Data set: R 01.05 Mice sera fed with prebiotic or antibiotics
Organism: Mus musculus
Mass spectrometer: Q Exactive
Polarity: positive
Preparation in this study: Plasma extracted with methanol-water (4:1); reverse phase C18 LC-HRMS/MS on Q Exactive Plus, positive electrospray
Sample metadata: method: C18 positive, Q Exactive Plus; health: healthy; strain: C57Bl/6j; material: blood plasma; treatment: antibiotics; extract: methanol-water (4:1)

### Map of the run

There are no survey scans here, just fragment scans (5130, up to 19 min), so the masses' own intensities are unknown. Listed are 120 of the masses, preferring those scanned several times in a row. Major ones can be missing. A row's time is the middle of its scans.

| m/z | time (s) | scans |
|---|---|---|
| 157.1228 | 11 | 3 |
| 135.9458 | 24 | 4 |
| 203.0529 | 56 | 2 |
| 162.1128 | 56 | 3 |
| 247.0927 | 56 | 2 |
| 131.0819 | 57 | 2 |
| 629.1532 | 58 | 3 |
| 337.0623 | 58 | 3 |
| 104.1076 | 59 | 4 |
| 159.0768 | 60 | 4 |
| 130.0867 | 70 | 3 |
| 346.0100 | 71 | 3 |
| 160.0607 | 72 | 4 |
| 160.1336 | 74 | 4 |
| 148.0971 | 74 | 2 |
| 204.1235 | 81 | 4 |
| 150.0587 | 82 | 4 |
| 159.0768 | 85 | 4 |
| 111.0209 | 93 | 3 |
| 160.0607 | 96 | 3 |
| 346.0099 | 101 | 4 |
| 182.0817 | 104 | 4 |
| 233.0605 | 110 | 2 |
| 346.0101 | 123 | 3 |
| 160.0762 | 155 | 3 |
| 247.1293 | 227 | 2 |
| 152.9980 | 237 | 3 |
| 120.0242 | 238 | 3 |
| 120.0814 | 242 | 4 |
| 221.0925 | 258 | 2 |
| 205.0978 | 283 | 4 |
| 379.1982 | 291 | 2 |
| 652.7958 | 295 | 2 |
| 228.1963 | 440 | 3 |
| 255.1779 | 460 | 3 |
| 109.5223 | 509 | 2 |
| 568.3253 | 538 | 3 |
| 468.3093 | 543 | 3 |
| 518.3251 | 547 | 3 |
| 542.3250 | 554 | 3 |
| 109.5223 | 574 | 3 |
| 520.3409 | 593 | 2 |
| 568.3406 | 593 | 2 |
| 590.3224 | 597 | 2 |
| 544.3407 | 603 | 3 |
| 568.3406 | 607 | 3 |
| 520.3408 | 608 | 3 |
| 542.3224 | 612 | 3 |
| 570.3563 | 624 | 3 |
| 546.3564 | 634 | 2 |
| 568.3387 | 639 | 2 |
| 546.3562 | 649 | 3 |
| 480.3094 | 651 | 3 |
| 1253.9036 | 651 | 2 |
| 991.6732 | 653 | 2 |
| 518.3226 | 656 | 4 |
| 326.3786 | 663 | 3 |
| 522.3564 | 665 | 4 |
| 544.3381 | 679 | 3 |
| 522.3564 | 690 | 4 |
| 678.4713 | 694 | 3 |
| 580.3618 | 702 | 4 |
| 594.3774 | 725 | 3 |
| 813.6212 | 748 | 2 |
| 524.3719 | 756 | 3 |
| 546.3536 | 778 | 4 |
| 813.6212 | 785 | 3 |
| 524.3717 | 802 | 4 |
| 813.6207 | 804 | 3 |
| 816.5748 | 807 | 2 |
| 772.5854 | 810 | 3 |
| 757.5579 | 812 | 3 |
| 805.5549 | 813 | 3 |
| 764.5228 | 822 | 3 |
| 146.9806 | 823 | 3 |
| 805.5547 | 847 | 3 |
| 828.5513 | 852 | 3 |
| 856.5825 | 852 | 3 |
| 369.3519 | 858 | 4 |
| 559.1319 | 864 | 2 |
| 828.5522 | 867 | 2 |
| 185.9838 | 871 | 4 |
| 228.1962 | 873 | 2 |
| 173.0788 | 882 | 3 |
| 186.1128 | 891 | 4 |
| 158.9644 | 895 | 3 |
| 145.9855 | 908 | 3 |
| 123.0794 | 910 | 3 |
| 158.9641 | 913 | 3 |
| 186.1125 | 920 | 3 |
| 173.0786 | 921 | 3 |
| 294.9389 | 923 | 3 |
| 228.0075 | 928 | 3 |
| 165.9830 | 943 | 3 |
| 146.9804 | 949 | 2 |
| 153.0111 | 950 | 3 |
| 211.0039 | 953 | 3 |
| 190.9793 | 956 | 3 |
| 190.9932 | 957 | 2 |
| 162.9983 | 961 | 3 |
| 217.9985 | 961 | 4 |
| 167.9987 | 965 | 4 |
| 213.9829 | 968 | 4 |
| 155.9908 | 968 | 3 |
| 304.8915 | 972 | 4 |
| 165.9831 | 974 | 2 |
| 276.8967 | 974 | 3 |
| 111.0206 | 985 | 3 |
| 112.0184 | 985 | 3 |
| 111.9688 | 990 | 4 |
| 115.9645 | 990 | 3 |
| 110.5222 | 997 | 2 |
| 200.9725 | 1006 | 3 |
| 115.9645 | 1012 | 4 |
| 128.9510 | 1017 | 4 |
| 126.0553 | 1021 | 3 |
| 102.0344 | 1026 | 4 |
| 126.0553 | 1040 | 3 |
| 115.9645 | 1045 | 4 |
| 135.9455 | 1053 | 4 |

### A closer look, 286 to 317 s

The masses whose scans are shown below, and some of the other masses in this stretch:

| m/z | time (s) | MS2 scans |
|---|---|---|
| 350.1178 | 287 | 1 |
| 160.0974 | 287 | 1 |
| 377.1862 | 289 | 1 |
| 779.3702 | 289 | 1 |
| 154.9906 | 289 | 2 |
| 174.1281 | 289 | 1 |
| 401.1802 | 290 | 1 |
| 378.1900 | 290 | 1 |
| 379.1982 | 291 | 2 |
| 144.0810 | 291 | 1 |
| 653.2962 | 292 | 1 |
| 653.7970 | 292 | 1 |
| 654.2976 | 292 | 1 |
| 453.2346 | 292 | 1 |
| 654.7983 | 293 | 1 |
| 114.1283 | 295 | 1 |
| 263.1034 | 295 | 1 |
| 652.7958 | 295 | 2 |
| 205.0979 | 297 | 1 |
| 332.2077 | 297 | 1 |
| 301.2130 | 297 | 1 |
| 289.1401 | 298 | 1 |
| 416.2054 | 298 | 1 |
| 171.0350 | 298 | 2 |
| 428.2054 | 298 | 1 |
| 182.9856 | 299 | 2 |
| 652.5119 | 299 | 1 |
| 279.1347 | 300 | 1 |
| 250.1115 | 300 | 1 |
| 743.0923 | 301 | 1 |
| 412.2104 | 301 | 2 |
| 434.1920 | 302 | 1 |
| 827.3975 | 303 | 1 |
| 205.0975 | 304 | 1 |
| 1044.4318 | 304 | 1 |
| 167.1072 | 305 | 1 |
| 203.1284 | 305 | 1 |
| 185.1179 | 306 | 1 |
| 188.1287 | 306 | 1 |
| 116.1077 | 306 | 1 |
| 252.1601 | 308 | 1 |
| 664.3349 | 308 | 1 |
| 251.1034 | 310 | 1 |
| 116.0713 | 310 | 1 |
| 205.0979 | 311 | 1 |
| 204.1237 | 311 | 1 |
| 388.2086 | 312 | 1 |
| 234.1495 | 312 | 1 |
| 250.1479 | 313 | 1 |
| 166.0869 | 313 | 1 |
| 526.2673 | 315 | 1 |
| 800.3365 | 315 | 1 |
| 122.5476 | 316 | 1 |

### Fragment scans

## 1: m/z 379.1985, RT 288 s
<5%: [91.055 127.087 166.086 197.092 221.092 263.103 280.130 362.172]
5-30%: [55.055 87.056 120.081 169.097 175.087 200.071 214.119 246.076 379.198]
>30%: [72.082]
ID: Likely Val-Asn-Phe, CC(C)C(N)C(=O)NC(CC(N)=O)C(=O)NC(Cc1ccccc1)C(=O)O or a close isomer (C18H26N4O5, [M+H]+). (p = 0.78). Likely class: Polypeptides.
Peak formulas, by exact mass: m/z 55.055 C4H7+; m/z 72.082 C4H10N+; m/z 87.056 C3H7N2O+; m/z 120.081 C8H10N+; m/z 166.086 C9H12NO2+; m/z 169.097 C8H13N2O2+; m/z 175.087 C10H11N2O+; m/z 197.092 C9H13N2O3+; m/z 200.071 C12H10NO2+; m/z 214.119 C9H16N3O3+; m/z 280.130 C13H18N3O4+; m/z 362.172 C18H24N3O5+; m/z 379.198 C18H27N4O5+ precursor

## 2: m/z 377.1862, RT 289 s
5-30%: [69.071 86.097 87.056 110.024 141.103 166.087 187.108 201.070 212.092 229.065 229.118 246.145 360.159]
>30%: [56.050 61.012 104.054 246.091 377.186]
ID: Tentatively Met-Asn-Ile, CCC(C)C(NC(=O)C(CC(N)=O)NC(=O)C(N)CCSC)C(=O)O or a related isomer (C15H28N4O5S, [M+H]+). (p = 0.51).
Peak formulas, by exact mass: m/z 56.050 C3H6N+; m/z 61.012 C2H5S+; m/z 69.071 C5H9+; m/z 86.097 C5H12N+; m/z 87.056 C3H7N2O+; m/z 104.054 C4H10NS+; m/z 110.024 C5H4NO2+; m/z 141.103 C7H13N2O+; m/z 166.087 C9H12NO2+; m/z 187.108 C8H15N2O3+; m/z 201.070 C8H13N2O2S+; m/z 212.092 C10H14NO4+; m/z 229.065 C9H13N2O3S+; m/z 246.091 C9H16N3O3S+; m/z 246.145 C10H20N3O4+; m/z 360.159 C15H26N3O5S+; m/z 377.186 C15H29N4O5S+ precursor
Candidates for C15H28N4O5S [M+H]+, with the chance of each: Met-Asn-Ile, CCC(C)C(NC(=O)C(CC(N)=O)NC(=O)C(N)CCSC)C(=O)O, p=35%; other, p=65%

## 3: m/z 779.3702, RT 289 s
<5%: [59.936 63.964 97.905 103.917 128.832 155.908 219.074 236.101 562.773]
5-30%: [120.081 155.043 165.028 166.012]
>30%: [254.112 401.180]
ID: Comes out with scan 1, and together they fit one molecule, C18H26N4O5, as [M+H]+ there and [2M+Na]+ here. Likely Val-Asn-Phe, CC(C)C(N)C(=O)NC(CC(N)=O)C(=O)NC(Cc1ccccc1)C(=O)O or a close isomer (C18H26N4O5, [2M+Na]+). This ion alone may not settle the call. (p = 0.73).
Peak formulas, by exact mass: m/z 120.081 C8H10N+

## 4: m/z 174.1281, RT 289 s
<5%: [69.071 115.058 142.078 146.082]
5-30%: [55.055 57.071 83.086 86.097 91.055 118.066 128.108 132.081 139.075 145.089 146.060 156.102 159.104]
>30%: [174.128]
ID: Ion C12H16N+, likely [M+H]+ of C12H15N; structure open. (p = 0.89).
Peak formulas, by exact mass: m/z 55.055 C4H7+; m/z 57.071 C4H9+; m/z 69.071 C5H9+; m/z 83.086 C6H11+; m/z 86.097 C5H12N+; m/z 91.055 C7H7+; m/z 118.066 C8H8N+; m/z 132.081 C9H10N+; m/z 142.078 C11H10+•; m/z 145.089 C10H11N+•; m/z 174.128 C12H16N+ precursor
Candidates for C12H15N [M+H]+, with the chance of each: 2,2,4-Trimethyl-1,2-dihydroquinoline, CC1=CC(C)(C)Nc2ccccc21, p=34%; other, p=66%

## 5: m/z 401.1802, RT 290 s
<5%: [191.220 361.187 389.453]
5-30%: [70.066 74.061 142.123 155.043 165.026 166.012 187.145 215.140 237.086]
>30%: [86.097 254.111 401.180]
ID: Appears at about the same time as scan 1, and the two masses fit one molecule, C18H26N4O5, as [M+H]+ there and [M+Na]+ here. Likely Val-Asn-Phe, CC(C)C(N)C(=O)NC(CC(N)=O)C(=O)NC(Cc1ccccc1)C(=O)O or a close isomer (C18H26N4O5, [M+Na]+). (p = 0.73). Likely class: Polypeptides. This ion alone may not settle the call.
Peak formulas, by exact mass: m/z 70.066 C4H8N+; m/z 74.061 C3H8NO+; m/z 86.097 C5H12N+; m/z 142.123 C8H16NO+; m/z 166.012 C5H5NNaO4+; m/z 187.145 C9H19N2O2+; m/z 215.140 C10H19N2O3+; m/z 237.086 C9H14N2NaO4+; m/z 401.180 C18H26N4NaO5+ precursor

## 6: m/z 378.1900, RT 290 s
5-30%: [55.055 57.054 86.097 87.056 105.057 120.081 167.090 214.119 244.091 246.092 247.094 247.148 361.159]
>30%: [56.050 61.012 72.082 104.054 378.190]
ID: Tentative composition C15H29N4O5S+. The selected precursor is its M+1 isotope peak. (p = 0.60)

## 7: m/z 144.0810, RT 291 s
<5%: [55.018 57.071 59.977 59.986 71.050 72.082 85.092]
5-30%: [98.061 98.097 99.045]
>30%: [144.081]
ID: Tentative composition C10H10N+. A better scan would help confirm this.

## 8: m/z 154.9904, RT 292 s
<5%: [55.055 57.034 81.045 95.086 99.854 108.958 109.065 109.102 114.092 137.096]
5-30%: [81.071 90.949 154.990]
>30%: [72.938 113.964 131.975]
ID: Likely inorganic or metal-containing ion. (p = 0.80)

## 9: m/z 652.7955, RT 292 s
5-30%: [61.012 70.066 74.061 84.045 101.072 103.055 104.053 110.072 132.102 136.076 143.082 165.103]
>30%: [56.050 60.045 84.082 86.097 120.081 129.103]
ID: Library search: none. No confident formula. Low-mass fragments fit 143.082 C6H11N2O2+, 120.081 C8H10N+, 110.072 C5H8N3+, 103.055 C8H7+, 101.072 C4H9N2O+, 86.097 C5H12N+, 84.082 C5H10N+, 84.045 C4H6NO+, 74.061 C3H8NO+, 70.066 C4H8N+, 60.045 C2H6NO+, 56.050 C3H6N+. Commonly read as 120.081 (phenylalanine immonium), 86.097 (leucine or isoleucine immonium), 84.082 (lysine or pipecolate immonium), though other structures fit.

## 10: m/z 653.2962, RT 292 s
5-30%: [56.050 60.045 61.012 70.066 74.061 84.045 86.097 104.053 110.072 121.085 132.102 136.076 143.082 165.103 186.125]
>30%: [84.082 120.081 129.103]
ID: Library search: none. No confident formula. Low-mass fragments fit 143.082 C6H11N2O2+, 120.081 C8H10N+, 110.072 C5H8N3+, 86.097 C5H12N+, 84.082 C5H10N+, 84.045 C4H6NO+, 74.061 C3H8NO+, 70.066 C4H8N+, 60.045 C2H6NO+, 56.050 C3H6N+. Commonly read as 120.081 (phenylalanine immonium), 86.097 (leucine or isoleucine immonium), 84.082 (lysine or pipecolate immonium), though other structures fit.

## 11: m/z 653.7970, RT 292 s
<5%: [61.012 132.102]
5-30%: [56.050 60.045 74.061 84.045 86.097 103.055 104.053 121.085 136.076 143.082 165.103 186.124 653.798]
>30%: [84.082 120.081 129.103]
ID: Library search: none. No confident formula. Low-mass fragments fit 143.082 C6H11N2O2+, 120.081 C8H10N+, 103.055 C8H7+, 86.097 C5H12N+, 84.082 C5H10N+, 84.045 C4H6NO+, 74.061 C3H8NO+, 60.045 C2H6NO+, 56.050 C3H6N+. Commonly read as 120.081 (phenylalanine immonium), 84.082 (lysine or pipecolate immonium), though other structures fit.

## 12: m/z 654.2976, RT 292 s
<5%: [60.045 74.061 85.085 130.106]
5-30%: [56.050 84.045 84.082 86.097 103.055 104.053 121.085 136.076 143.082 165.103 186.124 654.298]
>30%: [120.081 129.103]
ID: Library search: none. No confident formula. Low-mass fragments fit 143.082 C6H11N2O2+, 120.081 C8H10N+, 103.055 C8H7+, 86.097 C5H12N+, 84.082 C5H10N+, 84.045 C4H6NO+, 56.050 C3H6N+. Commonly read as 120.081 (phenylalanine immonium), 84.082 (lysine or pipecolate immonium), though other structures fit.

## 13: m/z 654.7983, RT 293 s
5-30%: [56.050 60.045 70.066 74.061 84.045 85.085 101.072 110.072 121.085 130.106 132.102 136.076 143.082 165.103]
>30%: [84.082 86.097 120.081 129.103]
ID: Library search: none. No confident formula. Low-mass fragments fit 143.082 C6H11N2O2+, 120.081 C8H10N+, 110.072 C5H8N3+, 101.072 C4H9N2O+, 86.097 C5H12N+, 84.082 C5H10N+, 84.045 C4H6NO+, 74.061 C3H8NO+, 70.066 C4H8N+, 60.045 C2H6NO+, 56.050 C3H6N+. Commonly read as 120.081 (phenylalanine immonium), 86.097 (leucine or isoleucine immonium), 84.082 (lysine or pipecolate immonium), though other structures fit.

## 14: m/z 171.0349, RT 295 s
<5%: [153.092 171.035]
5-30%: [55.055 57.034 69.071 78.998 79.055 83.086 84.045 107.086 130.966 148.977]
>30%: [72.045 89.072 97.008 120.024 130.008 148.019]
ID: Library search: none. No confident formula. Low-mass fragments fit 84.045 C4H6NO+, 79.055 C6H7+, 57.034 C3H5O+, 55.055 C4H7+.

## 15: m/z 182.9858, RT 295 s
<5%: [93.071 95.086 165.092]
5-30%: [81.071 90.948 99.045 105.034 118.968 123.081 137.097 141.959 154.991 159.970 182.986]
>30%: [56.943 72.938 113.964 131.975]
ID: Likely iron adduct ion: FeC5H7N2O2+. A better scan would help confirm this. (p = 0.92)

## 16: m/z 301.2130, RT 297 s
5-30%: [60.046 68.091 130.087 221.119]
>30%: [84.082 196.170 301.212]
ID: Ion C15H29N2O4+, likely [M+H]+ of C15H28N2O4; structure open. (p = 0.85). Likely class: Carboxylic acids and derivatives.
Peak formulas, by exact mass: m/z 60.046 C2H6NO+; m/z 84.082 C5H10N+; m/z 130.087 C6H12NO2+; m/z 301.212 C15H29N2O4+ precursor
Candidates for C15H28N2O4 [M+H]+, with the chance of each: CCCCCCC(=O)NCCCCC(NC(C)=O)C(=O)O (in silico), p=18%; CCCCCCC(=O)NC(CCCCNC(C)=O)C(=O)O (in silico), p=4%; other, p=78%

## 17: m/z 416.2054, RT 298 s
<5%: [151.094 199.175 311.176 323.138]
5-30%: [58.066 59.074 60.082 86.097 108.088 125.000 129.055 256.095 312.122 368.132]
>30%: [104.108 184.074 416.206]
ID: A weak lead: LPC 8:0;O2, C16H34NO9P, [M+H]+. (p = 0.62).
Peak formulas, by exact mass: m/z 58.066 C3H8N+; m/z 60.082 C3H10N+; m/z 86.097 C5H12N+; m/z 104.108 C5H14NO+; m/z 125.000 C2H6O4P+; m/z 129.055 C6H9O3+; m/z 184.074 C5H15NO4P+; m/z 312.122 C11H23NO7P+; m/z 416.206 C16H35NO9P+ precursor

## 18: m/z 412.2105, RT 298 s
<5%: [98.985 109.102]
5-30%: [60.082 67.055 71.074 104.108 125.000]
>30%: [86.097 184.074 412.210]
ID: A weak lead: LPC 9:1;O, C17H34NO8P, [M+H]+. (p = 0.75).
Peak formulas, by exact mass: m/z 60.082 C3H10N+; m/z 67.055 C5H7+; m/z 86.097 C5H12N+; m/z 98.985 H4O4P+; m/z 104.108 C5H14NO+; m/z 109.102 C8H13+; m/z 125.000 C2H6O4P+; m/z 184.074 C5H15NO4P+; m/z 412.210 C17H35NO8P+ precursor

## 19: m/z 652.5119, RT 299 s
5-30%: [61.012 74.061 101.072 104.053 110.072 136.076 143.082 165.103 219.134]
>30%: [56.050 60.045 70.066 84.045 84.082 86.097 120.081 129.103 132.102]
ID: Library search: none. No confident formula. Low-mass fragments fit 143.082 C6H11N2O2+, 120.081 C8H10N+, 110.072 C5H8N3+, 101.072 C4H9N2O+, 86.097 C5H12N+, 84.082 C5H10N+, 84.045 C4H6NO+, 74.061 C3H8NO+, 70.066 C4H8N+, 60.045 C2H6NO+, 56.050 C3H6N+. Commonly read as 120.081 (phenylalanine immonium), 110.072 (histidine immonium), 86.097 (leucine or isoleucine immonium), though other structures fit.

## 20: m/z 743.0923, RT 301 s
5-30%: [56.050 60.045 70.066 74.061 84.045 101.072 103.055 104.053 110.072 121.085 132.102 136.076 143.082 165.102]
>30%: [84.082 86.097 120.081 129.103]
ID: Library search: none. No confident formula. Low-mass fragments fit 143.082 C6H11N2O2+, 120.081 C8H10N+, 110.072 C5H8N3+, 103.055 C8H7+, 101.072 C4H9N2O+, 86.097 C5H12N+, 84.082 C5H10N+, 84.045 C4H6NO+, 74.061 C3H8NO+, 70.066 C4H8N+, 60.045 C2H6NO+, 56.050 C3H6N+. Commonly read as 120.081 (phenylalanine immonium), 86.097 (leucine or isoleucine immonium), 84.082 (lysine or pipecolate immonium), though other structures fit.

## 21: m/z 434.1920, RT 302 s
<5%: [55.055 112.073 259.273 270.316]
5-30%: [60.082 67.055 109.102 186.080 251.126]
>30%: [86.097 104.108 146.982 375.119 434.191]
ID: Comes out with scan 18, and together they fit one molecule, C17H34NO8P, as [M+H]+ there and [M+Na]+ here. Going by this scan only: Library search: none. Formula candidates: C17H34NNaO8P+, score 0.54. If right, neutral C17H34NO8P, [M+Na]+. Under C17H34NNaO8P+: assigned ions: 375.119 C14H25NaO8P+, 251.126 C12H20NaO4+, 146.982 C2H5NaO4P+, 112.073 C4H11NNaO+, 109.102 C8H13+, 104.108 C5H14NO+, 86.097 C5H12N+, 67.055 C5H7+, 60.082 C3H10N+, 55.055 C4H7+. Losses from the precursor: C3H9N to 375.119.

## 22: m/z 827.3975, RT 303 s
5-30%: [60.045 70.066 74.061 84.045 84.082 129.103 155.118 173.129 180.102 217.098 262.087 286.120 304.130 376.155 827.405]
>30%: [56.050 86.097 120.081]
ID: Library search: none. No confident formula. Low-mass fragments fit 120.081 C8H10N+, 86.097 C5H12N+, 84.082 C5H10N+, 84.045 C4H6NO+, 74.061 C3H8NO+, 70.066 C4H8N+, 60.045 C2H6NO+, 56.050 C3H6N+. Commonly read as 120.081 (phenylalanine immonium), 86.097 (leucine or isoleucine immonium), 84.082 (lysine or pipecolate immonium), though other structures fit.

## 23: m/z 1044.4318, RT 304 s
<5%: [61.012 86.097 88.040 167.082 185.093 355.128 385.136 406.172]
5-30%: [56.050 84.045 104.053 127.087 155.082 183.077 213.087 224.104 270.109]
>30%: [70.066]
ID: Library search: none. No confident formula. Low-mass fragments fit 84.045 C4H6NO+, 70.066 C4H8N+, 56.050 C3H6N+. Commonly read as 70.066 (proline immonium), though other structures fit.

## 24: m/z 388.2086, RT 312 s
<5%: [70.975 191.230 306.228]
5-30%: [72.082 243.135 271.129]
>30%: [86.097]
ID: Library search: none. No confident formula. Low-mass fragments fit 86.097 C5H12N+, 72.082 C4H10N+. Commonly read as 86.097 (leucine or isoleucine immonium), though other structures fit.

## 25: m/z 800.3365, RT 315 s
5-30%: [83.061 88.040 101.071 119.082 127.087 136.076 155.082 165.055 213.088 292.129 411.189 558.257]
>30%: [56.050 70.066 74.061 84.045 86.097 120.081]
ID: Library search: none. No confident formula. Low-mass fragments fit 120.081 C8H10N+, 119.082 C4H11N2O2+, 101.071 C4H9N2O+, 88.040 C3H6NO2+, 86.097 C5H12N+, 84.045 C4H6NO+, 83.061 C4H7N2+, 74.061 C3H8NO+, 70.066 C4H8N+, 56.050 C3H6N+. Commonly read as 120.081 (phenylalanine immonium), 86.097 (leucine or isoleucine immonium), 84.045 (glutamate or glutamine fragment), though other structures fit.

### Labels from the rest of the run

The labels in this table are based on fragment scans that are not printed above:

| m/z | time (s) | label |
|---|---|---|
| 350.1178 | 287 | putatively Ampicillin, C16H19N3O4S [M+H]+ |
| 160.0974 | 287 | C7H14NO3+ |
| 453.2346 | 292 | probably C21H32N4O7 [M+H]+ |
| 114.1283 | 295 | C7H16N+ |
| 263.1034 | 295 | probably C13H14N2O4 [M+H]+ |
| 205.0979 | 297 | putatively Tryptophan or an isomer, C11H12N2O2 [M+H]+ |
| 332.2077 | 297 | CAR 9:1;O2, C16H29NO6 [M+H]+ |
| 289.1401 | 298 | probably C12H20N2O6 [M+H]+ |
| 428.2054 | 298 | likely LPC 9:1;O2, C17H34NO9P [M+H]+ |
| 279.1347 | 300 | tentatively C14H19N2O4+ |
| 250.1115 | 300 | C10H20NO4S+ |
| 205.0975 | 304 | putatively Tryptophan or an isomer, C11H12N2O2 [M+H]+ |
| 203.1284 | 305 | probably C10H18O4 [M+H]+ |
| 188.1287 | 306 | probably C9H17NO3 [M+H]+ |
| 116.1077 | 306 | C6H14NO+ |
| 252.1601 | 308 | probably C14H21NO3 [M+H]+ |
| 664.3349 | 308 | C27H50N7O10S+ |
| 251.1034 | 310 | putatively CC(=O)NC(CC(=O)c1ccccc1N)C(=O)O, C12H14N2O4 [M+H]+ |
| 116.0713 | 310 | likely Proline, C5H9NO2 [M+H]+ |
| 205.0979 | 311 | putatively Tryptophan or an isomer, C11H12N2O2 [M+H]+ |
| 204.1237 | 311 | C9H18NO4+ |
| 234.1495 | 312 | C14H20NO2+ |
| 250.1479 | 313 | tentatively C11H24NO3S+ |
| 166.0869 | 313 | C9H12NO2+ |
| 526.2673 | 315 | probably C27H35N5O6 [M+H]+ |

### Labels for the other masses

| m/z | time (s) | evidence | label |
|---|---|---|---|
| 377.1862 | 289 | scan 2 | tentatively Met-Asn-Ile or an isomer, C15H28N4O5S [M+H]+ |
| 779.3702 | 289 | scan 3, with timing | probably [2M+Na]+ of the molecule that gives 379.1982 (likely Val-Asn-Phe or an isomer) |
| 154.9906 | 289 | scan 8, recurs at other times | probably an inorganic or metal-containing ion (perhaps background, or a peak's tail) |
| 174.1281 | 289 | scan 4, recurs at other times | probably C12H15N [M+H]+ (perhaps background, or a peak's tail) |
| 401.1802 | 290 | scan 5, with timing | probably [M+Na]+ of the molecule that gives 379.1982 (likely Val-Asn-Phe or an isomer) |
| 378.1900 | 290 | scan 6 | perhaps an isotope peak of C15H29N4O5S+ |
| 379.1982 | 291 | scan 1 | likely Val-Asn-Phe or an isomer, C18H26N4O5 [M+H]+ |
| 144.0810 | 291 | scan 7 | tentatively C10H10N+ |
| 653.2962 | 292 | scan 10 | unknown |
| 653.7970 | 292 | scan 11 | unknown |
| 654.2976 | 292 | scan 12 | unknown |
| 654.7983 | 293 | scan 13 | unknown |
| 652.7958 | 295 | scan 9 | unknown |
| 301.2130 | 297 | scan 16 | probably C15H28N2O4 [M+H]+ |
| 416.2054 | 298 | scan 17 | tentatively LPC 8:0;O2, C16H34NO9P [M+H]+ |
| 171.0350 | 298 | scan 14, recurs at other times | unknown (perhaps background, or a peak's tail) |
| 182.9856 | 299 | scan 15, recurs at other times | probably an iron adduct ion (perhaps background, or a peak's tail) |
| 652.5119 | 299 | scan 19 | unknown |
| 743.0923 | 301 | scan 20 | unknown |
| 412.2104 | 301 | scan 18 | tentatively LPC 9:1;O, C17H34NO8P [M+H]+ |
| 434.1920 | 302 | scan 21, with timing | probably [M+Na]+ of the molecule that gives 412.2104 (tentatively LPC 9:1;O) |
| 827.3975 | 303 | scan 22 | unknown |
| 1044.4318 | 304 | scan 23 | unknown |
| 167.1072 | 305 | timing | probably [M+H-2H2O]+ of the molecule that gives 203.1284 (C10H18O4) |
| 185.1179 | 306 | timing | probably [M+H-H2O]+ of the molecule that gives 203.1284 (C10H18O4) |
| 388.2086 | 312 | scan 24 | unknown |
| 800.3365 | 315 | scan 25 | unknown |
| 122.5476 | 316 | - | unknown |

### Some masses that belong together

- At 291 s, 3 masses probably come from one molecule, likely Val-Asn-Phe or an isomer (C18H26N4O5): 379.1982 [M+H]+, 401.1802 [M+Na]+ and 779.3702 [2M+Na]+.
- At 301 s, 2 masses probably come from one molecule, tentatively LPC 9:1;O (C17H34NO8P): 412.2104 [M+H]+ and 434.1920 [M+Na]+.
- At 305 s, 3 masses probably come from one molecule, C10H18O4: 203.1284 [M+H]+, 185.1179 [M+H-H2O]+ and 167.1072 [M+H-2H2O]+.